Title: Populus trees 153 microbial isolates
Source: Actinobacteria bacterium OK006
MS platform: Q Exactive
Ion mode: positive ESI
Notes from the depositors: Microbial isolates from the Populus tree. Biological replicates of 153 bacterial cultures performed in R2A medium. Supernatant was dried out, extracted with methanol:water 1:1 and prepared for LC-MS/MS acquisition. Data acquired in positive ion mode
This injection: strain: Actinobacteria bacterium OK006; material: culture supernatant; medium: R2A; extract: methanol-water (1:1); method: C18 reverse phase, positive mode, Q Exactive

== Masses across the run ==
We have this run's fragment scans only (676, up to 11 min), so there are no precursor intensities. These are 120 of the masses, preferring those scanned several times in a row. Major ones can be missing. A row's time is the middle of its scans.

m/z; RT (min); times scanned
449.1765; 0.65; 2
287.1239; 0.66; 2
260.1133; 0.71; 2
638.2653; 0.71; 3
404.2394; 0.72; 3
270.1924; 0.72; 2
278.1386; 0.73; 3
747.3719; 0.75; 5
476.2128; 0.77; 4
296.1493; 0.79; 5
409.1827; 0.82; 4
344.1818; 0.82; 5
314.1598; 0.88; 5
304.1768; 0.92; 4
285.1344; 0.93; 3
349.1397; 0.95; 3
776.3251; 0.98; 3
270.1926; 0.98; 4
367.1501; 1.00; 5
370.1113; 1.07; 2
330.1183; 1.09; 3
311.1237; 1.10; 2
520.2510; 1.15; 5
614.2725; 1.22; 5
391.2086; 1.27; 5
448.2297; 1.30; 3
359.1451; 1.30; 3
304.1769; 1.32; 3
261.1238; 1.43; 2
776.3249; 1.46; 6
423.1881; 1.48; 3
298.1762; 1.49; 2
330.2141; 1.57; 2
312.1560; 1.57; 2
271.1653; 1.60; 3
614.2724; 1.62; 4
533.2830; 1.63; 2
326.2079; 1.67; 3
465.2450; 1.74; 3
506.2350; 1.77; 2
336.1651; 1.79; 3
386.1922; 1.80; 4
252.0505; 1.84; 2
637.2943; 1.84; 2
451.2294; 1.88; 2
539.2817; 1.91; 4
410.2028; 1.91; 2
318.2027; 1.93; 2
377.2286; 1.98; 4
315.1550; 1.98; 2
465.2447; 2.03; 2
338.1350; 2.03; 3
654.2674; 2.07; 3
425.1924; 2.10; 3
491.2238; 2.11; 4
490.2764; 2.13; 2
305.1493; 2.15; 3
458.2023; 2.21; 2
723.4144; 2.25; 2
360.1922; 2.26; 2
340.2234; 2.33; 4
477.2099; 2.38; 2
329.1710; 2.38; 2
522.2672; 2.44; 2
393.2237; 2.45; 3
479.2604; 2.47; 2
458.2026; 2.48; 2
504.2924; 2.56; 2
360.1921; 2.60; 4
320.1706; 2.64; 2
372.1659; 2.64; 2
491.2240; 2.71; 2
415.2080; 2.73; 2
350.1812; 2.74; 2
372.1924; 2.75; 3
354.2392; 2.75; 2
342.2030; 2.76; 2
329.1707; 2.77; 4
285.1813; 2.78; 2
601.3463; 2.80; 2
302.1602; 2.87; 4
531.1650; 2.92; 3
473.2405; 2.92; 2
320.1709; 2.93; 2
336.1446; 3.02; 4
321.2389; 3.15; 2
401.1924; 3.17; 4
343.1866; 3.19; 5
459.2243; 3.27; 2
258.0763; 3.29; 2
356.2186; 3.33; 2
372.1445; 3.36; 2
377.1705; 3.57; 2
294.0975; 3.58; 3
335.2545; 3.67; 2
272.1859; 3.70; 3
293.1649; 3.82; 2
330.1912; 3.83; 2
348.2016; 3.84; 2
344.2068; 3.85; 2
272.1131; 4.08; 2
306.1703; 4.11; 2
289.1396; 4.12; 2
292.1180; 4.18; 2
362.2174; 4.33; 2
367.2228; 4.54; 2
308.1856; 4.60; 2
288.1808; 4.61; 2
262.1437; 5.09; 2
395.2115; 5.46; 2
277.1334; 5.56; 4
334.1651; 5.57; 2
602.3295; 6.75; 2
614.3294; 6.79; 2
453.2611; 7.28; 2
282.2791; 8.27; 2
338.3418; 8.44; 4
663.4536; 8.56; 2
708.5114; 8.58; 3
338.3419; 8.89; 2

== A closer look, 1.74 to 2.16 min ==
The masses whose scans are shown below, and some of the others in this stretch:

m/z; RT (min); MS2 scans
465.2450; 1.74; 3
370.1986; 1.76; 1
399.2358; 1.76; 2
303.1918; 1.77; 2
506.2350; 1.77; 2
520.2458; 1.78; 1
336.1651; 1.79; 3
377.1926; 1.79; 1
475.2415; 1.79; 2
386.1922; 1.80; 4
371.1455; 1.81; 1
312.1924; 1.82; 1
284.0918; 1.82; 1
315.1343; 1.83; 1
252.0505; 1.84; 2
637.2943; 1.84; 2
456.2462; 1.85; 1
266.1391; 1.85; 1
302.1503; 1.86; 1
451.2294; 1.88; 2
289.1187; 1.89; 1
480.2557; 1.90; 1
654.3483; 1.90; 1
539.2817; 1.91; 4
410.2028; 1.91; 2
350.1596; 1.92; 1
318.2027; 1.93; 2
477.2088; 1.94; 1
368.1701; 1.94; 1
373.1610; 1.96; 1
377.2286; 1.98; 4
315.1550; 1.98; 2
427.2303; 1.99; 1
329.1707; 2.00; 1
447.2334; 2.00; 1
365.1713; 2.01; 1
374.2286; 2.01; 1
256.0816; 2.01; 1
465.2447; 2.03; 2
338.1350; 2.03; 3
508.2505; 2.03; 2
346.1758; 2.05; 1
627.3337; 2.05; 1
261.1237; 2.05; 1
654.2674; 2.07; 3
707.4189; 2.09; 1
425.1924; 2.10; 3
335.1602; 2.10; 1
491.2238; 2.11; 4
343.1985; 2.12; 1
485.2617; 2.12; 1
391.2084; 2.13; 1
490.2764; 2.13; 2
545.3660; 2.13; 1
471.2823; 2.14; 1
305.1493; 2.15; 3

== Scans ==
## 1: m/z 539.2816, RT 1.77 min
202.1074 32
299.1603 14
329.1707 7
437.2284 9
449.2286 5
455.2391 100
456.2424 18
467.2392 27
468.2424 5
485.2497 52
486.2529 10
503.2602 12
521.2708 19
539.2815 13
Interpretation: Mass differences fit H2O to 521.2708, 2 H2O to 503.2602, 3 H2O to 485.2497.

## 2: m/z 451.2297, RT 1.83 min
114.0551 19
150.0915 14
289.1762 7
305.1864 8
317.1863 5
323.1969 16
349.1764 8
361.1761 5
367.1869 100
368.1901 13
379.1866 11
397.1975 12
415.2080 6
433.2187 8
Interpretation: C19H35N2O10+; most likely C19H34N2O10 as [M+H]+. No structure assigned. Confidence 0.81.
Annotated peaks:
  m/z 433.2187 C19H33N2O9+
  m/z 415.2080 C19H31N2O8+
  m/z 397.1975 C19H29N2O7+
  m/z 379.1866 C19H27N2O6+
  m/z 367.1869 C18H27N2O6+
  m/z 361.1761 C19H25N2O5+
  m/z 349.1764 C18H25N2O5+
  m/z 323.1969 C17H27N2O4+
  m/z 317.1863 C18H25N2O3+
  m/z 305.1864 C17H25N2O3+
  m/z 289.1762 C13H25N2O5+
  m/z 150.0915 C9H12NO+
  m/z 114.0551 C5H8NO2+

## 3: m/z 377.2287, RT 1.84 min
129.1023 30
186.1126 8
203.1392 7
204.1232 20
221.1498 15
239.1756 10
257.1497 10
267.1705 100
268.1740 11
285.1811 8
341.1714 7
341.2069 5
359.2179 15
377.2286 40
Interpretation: C17H33N2O7+; most likely C17H32N2O7 as [M+H]+. No structure assigned. Confidence 0.91.
Annotated peaks:
  m/z 377.2286 precursor
  m/z 359.2179 C17H31N2O6+
  m/z 341.2069 C17H29N2O5+
  m/z 285.1811 C14H25N2O4+
  m/z 267.1705 C14H23N2O3+
  m/z 257.1497 C12H21N2O4+
  m/z 239.1756 C13H23N2O2+
  m/z 221.1498 C9H21N2O4+
  m/z 204.1232 C9H18NO4+
  m/z 203.1392 C9H19N2O3+
  m/z 186.1126 C9H16NO3+
  m/z 129.1023 C6H13N2O+

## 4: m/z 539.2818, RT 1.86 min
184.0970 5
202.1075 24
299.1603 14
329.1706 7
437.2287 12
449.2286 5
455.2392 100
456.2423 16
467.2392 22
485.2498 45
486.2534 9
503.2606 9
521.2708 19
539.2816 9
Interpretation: Mass differences fit H2O to 521.2708, 3 H2O to 485.2498.

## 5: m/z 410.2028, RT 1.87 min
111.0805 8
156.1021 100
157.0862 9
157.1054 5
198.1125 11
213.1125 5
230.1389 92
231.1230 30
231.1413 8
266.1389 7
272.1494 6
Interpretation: Level 4: C17H32NO10+.
Annotated peaks:
  m/z 272.1494 C13H22NO5+
  m/z 266.1389 C14H20NO4+
  m/z 231.1230 C11H19O5+
  m/z 230.1389 C11H20NO4+
  m/z 213.1125 C11H17O4+
  m/z 198.1125 C10H16NO3+
  m/z 157.0862 C8H13O3+
  m/z 156.1021 C8H14NO2+
  m/z 111.0805 C7H11O+

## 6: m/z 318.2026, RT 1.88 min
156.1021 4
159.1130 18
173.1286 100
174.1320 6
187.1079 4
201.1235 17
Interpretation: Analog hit: Leucylvaline | CC(C)CC(N)C(=O)NC(C(=O)O)C(C)C | [M+H]+ | delta +87.0320 | +C3H5NO2. (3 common, 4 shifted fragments) That gives C14H27N3O5 ([M+H]+). The scaffold is a hypothesis.
Annotated peaks:
  m/z 173.1286 C8H17N2O2+
  m/z 159.1130 C7H15N2O2+
  m/z 156.1021 C8H14NO2+

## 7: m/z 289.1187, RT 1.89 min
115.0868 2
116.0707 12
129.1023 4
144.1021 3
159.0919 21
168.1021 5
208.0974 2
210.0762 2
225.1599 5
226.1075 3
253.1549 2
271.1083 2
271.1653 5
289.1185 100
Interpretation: Best ion formula, uncertain: C15H17N2O4+. Confidence 0.56.
Annotated peaks:
  m/z 289.1185 precursor
  m/z 271.1083 C15H15N2O3+
  m/z 210.0762 C10H12NO4+
  m/z 208.0974 C11H14NO3+
  m/z 168.1021 C9H14NO2+
  m/z 159.0919 C10H11N2+
  m/z 116.0707 C5H10NO2+
  m/z 115.0868 C5H11N2O+

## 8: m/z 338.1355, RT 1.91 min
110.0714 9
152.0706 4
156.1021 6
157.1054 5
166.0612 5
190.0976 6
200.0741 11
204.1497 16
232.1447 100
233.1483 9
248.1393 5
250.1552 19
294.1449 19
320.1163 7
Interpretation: Formula candidates: C15H20N3O6+, score 0.17. Mass differences fit CO2 to 294.1449. Small ions: 156.1021 C8H14NO2+, 110.0714 C5H8N3+.

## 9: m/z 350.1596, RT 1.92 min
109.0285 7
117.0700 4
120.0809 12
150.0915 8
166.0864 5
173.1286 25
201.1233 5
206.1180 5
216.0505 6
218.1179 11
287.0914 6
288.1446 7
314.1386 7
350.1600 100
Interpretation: Formula candidates: C10H30N3O6P2+, score 0.24. Mass differences fit 2 H2O to 314.1386, C5H8O4 to 218.1179. Small ions: 173.1286 C8H17N2O2+, 150.0915 C9H12NO+, 120.0809 C8H10N+, 117.0700 C9H9+, 109.0285 C6H5O2+.

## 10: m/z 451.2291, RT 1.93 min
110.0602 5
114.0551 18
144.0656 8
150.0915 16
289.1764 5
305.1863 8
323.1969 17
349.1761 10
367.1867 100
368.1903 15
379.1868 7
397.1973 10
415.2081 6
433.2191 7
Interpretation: C19H35N2O10+; most likely C19H34N2O10 as [M+H]+. No structure assigned. Confidence 0.80.
Annotated peaks:
  m/z 433.2191 C19H33N2O9+
  m/z 415.2081 C19H31N2O8+
  m/z 397.1973 C19H29N2O7+
  m/z 379.1868 C19H27N2O6+
  m/z 367.1867 C18H27N2O6+
  m/z 349.1761 C18H25N2O5+
  m/z 323.1969 C17H27N2O4+
  m/z 305.1863 C17H25N2O3+
  m/z 289.1764 C13H25N2O5+
  m/z 150.0915 C9H12NO+
  m/z 144.0656 C6H10NO3+
  m/z 114.0551 C5H8NO2+
  m/z 110.0602 C6H8NO+

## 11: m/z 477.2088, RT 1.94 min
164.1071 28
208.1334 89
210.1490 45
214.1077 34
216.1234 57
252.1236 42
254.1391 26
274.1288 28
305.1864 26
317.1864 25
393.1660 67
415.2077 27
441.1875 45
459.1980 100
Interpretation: Best ion formula, uncertain: C20H33N2O11+. Confidence 0.73.
Annotated peaks:
  m/z 459.1980 C20H31N2O10+
  m/z 441.1875 C20H29N2O9+
  m/z 415.2077 C19H31N2O8+
  m/z 393.1660 C19H25N2O7+
  m/z 317.1864 C18H25N2O3+
  m/z 305.1864 C17H25N2O3+
  m/z 274.1288 C12H20NO6+
  m/z 254.1391 C13H20NO4+
  m/z 252.1236 C13H18NO4+
  m/z 216.1234 C10H18NO4+
  m/z 214.1077 C10H16NO4+
  m/z 210.1490 C12H20NO2+
  m/z 208.1334 C12H18NO2+
  m/z 164.1071 C10H14NO+

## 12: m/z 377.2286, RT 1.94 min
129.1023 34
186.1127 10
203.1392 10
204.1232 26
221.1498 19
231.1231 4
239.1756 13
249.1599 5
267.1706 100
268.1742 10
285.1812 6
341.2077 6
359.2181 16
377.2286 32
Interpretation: C17H33N2O7+; most likely C17H32N2O7 as [M+H]+. No structure assigned. Confidence 0.89.
Annotated peaks:
  m/z 377.2286 precursor
  m/z 359.2181 C17H31N2O6+
  m/z 341.2077 C17H29N2O5+
  m/z 285.1812 C14H25N2O4+
  m/z 267.1706 C14H23N2O3+
  m/z 249.1599 C14H21N2O2+
  m/z 239.1756 C13H23N2O2+
  m/z 231.1231 C11H19O5+
  m/z 221.1498 C9H21N2O4+
  m/z 204.1232 C9H18NO4+
  m/z 203.1392 C9H19N2O3+
  m/z 186.1127 C9H16NO3+
  m/z 129.1023 C6H13N2O+

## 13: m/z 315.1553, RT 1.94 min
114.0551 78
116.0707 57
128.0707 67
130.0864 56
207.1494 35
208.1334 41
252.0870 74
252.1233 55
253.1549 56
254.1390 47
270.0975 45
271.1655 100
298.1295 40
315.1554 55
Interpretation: The ion is C14H23N2O6+. Confidence 0.99.
Annotated peaks:
  m/z 315.1554 precursor
  m/z 298.1295 C14H20NO6+
  m/z 271.1655 C13H23N2O4+
  m/z 270.0975 C12H16NO6+
  m/z 254.1390 C13H20NO4+
  m/z 253.1549 C13H21N2O3+
  m/z 252.1233 C13H18NO4+
  m/z 252.0870 C12H14NO5+
  m/z 208.1334 C12H18NO2+
  m/z 207.1494 C12H19N2O+
  m/z 130.0864 C6H12NO2+
  m/z 128.0707 C6H10NO2+
  m/z 116.0707 C5H10NO2+
  m/z 114.0551 C5H8NO2+

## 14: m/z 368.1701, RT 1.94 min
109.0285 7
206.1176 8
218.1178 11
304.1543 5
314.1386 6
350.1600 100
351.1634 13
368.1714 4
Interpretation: Formula only (level 4): C18H25NO7, [M+H]+.
Annotated peaks:
  m/z 368.1714 precursor
  m/z 350.1600 C18H24NO6+
  m/z 314.1386 C18H20NO4+
  m/z 304.1543 C17H22NO4+
  m/z 218.1178 C13H16NO2+
  m/z 206.1176 C12H16NO2+
  m/z 109.0285 C6H5O2+

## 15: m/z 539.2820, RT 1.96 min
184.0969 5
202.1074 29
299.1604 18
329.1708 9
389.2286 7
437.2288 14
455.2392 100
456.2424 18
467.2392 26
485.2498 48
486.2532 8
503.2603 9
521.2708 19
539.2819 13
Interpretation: Mass differences fit H2O to 521.2708, 3 H2O to 485.2498.

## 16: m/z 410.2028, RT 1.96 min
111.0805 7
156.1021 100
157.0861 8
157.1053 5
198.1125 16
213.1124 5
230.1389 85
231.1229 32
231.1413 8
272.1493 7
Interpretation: Formula candidates: C17H32NO10+, score 0.90. Assuming C17H32NO10+: fragment formulas: 272.1493 C13H22NO5+, 231.1229 C11H19O5+, 230.1389 C11H20NO4+, 213.1124 C11H17O4+, 198.1125 C10H16NO3+, 157.0861 C8H13O3+, 156.1021 C8H14NO2+, 111.0805 C7H11O+. Mass differences fit C6H12O6 to 230.1389.

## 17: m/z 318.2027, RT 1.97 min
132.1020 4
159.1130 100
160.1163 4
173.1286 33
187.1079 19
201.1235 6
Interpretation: C14H28N3O5+; most likely C14H27N3O5 as [M+H]+. No structure assigned. Confidence 1.00. Likely class: Carboxylic acids and derivatives.
Annotated peaks:
  m/z 201.1235 C9H17N2O3+
  m/z 187.1079 C8H15N2O3+
  m/z 173.1286 C8H17N2O2+
  m/z 159.1130 C7H15N2O2+
  m/z 132.1020 C6H14NO2+
Chance of each structure for C14H27N3O5 [M+H]+:
  Ser-Val-Leu, CC(C)CC(NC(=O)C(NC(=O)C(N)CO)C(C)C)C(=O)O: 0.25
  Ser-Val-Ile, CCC(C)C(NC(=O)C(NC(=O)C(N)CO)C(C)C)C(=O)O: 0.12
  something else: 0.63

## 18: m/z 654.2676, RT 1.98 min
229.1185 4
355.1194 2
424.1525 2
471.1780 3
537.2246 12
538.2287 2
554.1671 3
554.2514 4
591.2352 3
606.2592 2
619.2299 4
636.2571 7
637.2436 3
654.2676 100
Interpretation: Formula candidates: C33H40N3O11+, score 0.12. Mass differences fit H2O to 636.2571, H2O + NH3 to 619.2299.

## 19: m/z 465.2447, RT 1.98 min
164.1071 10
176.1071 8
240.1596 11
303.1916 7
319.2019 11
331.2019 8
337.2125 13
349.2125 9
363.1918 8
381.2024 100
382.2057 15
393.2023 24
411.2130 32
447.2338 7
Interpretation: Best ion formula, uncertain: C20H37N2O10+. Confidence 0.65.
Annotated peaks:
  m/z 447.2338 C20H35N2O9+
  m/z 411.2130 C20H31N2O7+
  m/z 393.2023 C20H29N2O6+
  m/z 381.2024 C19H29N2O6+
  m/z 363.1918 C19H27N2O5+
  m/z 349.2125 C19H29N2O4+
  m/z 337.2125 C18H29N2O4+
  m/z 331.2019 C19H27N2O3+
  m/z 319.2019 C18H27N2O3+
  m/z 303.1916 C14H27N2O5+
  m/z 240.1596 C13H22NO3+
  m/z 176.1071 C11H14NO+
  m/z 164.1071 C10H14NO+

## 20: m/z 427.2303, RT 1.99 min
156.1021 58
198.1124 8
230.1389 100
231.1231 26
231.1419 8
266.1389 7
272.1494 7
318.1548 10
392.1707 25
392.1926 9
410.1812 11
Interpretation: Best ion formula, uncertain: C18H31N6O6+. Confidence 0.56.
Annotated peaks:
  m/z 392.1926 C18H26N5O5+
  m/z 318.1548 C12H22N4O6+•
  m/z 272.1494 C13H22NO5+
  m/z 266.1389 C14H20NO4+
  m/z 231.1231 C11H19O5+
  m/z 230.1389 C11H20NO4+
  m/z 198.1124 C10H16NO3+
  m/z 156.1021 C8H14NO2+

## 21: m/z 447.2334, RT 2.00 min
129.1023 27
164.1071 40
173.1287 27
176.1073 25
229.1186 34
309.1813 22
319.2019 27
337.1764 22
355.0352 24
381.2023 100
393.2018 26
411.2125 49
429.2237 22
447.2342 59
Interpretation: Formula candidates: C20H35N2O9+, score 0.88. Top candidate: [M+H]+ of C20H34N2O9. Assuming C20H35N2O9+: peaks explained: 429.2237 C20H33N2O8+, 411.2125 C20H31N2O7+, 393.2018 C20H29N2O6+, 381.2023 C19H29N2O6+, 337.1764 C17H25N2O5+, 319.2019 C18H27N2O3+, 309.1813 C16H25N2O4+, 229.1186 C10H17N2O4+, 176.1073 C11H14NO+, 173.1287 C8H17N2O2+, 164.1071 C10H14NO+, 129.1023 C6H13N2O+. Mass differences fit H2O to 429.2237, 2 H2O to 411.2125, 3 H2O to 393.2018.

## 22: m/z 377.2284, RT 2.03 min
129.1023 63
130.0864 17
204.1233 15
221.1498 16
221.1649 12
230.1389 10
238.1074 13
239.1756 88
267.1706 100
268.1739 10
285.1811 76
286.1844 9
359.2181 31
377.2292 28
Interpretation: C17H33N2O7+; most likely C17H32N2O7 as [M+H]+. No structure assigned. Confidence 0.84.
Annotated peaks:
  m/z 377.2292 precursor
  m/z 359.2181 C17H31N2O6+
  m/z 285.1811 C14H25N2O4+
  m/z 267.1706 C14H23N2O3+
  m/z 239.1756 C13H23N2O2+
  m/z 230.1389 C11H20NO4+
  m/z 221.1498 C9H21N2O4+
  m/z 204.1233 C9H18NO4+
  m/z 130.0864 C6H12NO2+
  m/z 129.1023 C6H13N2O+

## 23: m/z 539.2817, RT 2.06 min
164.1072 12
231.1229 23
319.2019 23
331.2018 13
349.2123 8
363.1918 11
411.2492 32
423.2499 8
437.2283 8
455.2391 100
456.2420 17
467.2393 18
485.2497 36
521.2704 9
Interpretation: Mass differences fit 3 H2O to 485.2497. Small ions: 164.1072 C10H14NO+.

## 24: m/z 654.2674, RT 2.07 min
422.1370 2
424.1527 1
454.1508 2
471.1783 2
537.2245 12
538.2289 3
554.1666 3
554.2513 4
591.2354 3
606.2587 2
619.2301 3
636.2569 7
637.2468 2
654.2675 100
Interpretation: Formula candidates: C33H40N3O11+, score 0.09. Mass differences fit H2O to 636.2569, H2O + NH3 to 619.2301.

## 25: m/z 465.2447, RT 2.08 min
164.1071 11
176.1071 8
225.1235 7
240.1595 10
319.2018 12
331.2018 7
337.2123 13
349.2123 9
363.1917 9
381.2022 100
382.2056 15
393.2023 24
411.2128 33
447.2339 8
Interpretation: Best ion formula, uncertain: C20H37N2O10+. Confidence 0.65.
Annotated peaks:
  m/z 447.2339 C20H35N2O9+
  m/z 411.2128 C20H31N2O7+
  m/z 393.2023 C20H29N2O6+
  m/z 381.2022 C19H29N2O6+
  m/z 363.1917 C19H27N2O5+
  m/z 349.2123 C19H29N2O4+
  m/z 337.2123 C18H29N2O4+
  m/z 331.2018 C19H27N2O3+
  m/z 319.2018 C18H27N2O3+
  m/z 240.1595 C13H22NO3+
  m/z 225.1235 C11H17N2O3+
  m/z 176.1071 C11H14NO+
  m/z 164.1071 C10H14NO+

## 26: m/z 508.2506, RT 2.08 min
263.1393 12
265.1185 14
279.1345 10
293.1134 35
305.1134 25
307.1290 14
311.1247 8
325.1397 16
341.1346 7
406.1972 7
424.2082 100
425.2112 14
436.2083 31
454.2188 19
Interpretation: Best ion formula, uncertain: C22H34N7O7+. This spectrum alone may not be enough to confirm it. Confidence 0.70.
Annotated peaks:
  m/z 454.2188 C22H28N7O4+
  m/z 406.1972 C20H28N3O6+
  m/z 341.1346 C15H21N2O7+
  m/z 325.1397 C15H21N2O6+
  m/z 311.1247 C14H19N2O6+
  m/z 307.1290 C15H19N2O5+
  m/z 305.1134 C15H17N2O5+
  m/z 293.1134 C14H17N2O5+
  m/z 265.1185 C13H17N2O4+
  m/z 263.1393 C14H19N2O3+

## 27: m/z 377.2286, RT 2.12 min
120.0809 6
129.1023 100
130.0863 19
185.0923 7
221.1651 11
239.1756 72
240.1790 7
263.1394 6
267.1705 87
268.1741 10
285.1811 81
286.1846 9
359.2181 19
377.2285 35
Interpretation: C17H33N2O7+; most likely C17H32N2O7 as [M+H]+. No structure assigned. Confidence 0.86.
Annotated peaks:
  m/z 377.2285 precursor
  m/z 359.2181 C17H31N2O6+
  m/z 285.1811 C14H25N2O4+
  m/z 267.1705 C14H23N2O3+
  m/z 263.1394 C14H19N2O3+
  m/z 239.1756 C13H23N2O2+
  m/z 185.0923 C8H13N2O3+
  m/z 130.0863 C6H12NO2+
  m/z 129.1023 C6H13N2O+
  m/z 120.0809 C8H10N+

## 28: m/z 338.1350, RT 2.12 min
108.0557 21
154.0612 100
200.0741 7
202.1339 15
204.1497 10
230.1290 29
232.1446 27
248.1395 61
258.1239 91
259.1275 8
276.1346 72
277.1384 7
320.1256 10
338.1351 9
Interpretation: Best ion formula, uncertain: C15H20N3O6+. Confidence 0.75.
Annotated peaks:
  m/z 338.1351 precursor
  m/z 320.1256 C15H18N3O5+
  m/z 276.1346 C14H18N3O3+
  m/z 258.1239 C14H16N3O2+
  m/z 248.1395 C13H18N3O2+
  m/z 232.1446 C13H18N3O+
  m/z 230.1290 C13H16N3O+
  m/z 204.1497 C12H18N3+
  m/z 202.1339 C12H16N3+
  m/z 154.0612 C6H8N3O2+
  m/z 108.0557 C5H6N3+

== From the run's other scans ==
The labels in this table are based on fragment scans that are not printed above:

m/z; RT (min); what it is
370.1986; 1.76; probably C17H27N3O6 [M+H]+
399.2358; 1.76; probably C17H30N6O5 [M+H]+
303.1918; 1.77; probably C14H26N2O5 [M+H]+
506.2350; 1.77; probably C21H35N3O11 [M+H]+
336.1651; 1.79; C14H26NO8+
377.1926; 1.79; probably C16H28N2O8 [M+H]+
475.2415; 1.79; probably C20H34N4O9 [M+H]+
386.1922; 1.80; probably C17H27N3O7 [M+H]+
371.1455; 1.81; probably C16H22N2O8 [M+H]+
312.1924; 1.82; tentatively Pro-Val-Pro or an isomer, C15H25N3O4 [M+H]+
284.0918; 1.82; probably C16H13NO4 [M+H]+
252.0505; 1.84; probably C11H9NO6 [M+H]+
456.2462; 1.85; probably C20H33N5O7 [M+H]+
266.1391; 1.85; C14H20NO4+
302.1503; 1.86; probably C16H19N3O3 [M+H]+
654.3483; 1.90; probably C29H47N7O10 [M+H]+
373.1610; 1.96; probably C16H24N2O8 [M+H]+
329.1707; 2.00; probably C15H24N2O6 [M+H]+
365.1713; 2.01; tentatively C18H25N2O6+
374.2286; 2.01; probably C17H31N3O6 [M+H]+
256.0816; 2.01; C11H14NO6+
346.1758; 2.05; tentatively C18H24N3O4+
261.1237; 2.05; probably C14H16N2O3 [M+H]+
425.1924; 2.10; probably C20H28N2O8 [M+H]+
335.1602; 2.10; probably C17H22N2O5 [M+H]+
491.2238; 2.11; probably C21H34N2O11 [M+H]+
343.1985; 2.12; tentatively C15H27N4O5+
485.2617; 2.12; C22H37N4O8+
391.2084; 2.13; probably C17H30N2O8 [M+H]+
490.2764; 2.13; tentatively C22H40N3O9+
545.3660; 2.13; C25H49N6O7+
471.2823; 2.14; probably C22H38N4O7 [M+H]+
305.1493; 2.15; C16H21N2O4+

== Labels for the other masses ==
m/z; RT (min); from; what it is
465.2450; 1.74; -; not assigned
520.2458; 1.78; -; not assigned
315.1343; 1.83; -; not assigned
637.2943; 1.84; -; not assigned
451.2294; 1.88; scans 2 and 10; probably C19H34N2O10 [M+H]+
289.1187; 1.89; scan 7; tentatively C15H17N2O4+
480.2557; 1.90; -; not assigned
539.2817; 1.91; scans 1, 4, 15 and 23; not assigned
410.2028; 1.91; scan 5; C17H32NO10+
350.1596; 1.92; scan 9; not assigned
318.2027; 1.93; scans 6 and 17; probably C14H27N3O5 [M+H]+
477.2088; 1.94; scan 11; tentatively C20H33N2O11+
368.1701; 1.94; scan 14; probably C18H25NO7 [M+H]+
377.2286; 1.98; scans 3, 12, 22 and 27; probably C17H32N2O7 [M+H]+
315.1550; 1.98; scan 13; C14H23N2O6+
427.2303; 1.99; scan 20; tentatively C18H31N6O6+
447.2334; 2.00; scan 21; not assigned
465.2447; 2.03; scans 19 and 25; tentatively C20H37N2O10+
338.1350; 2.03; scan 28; tentatively C15H20N3O6+
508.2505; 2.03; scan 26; tentatively C22H34N7O7+
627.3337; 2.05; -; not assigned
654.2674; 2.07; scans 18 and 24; not assigned
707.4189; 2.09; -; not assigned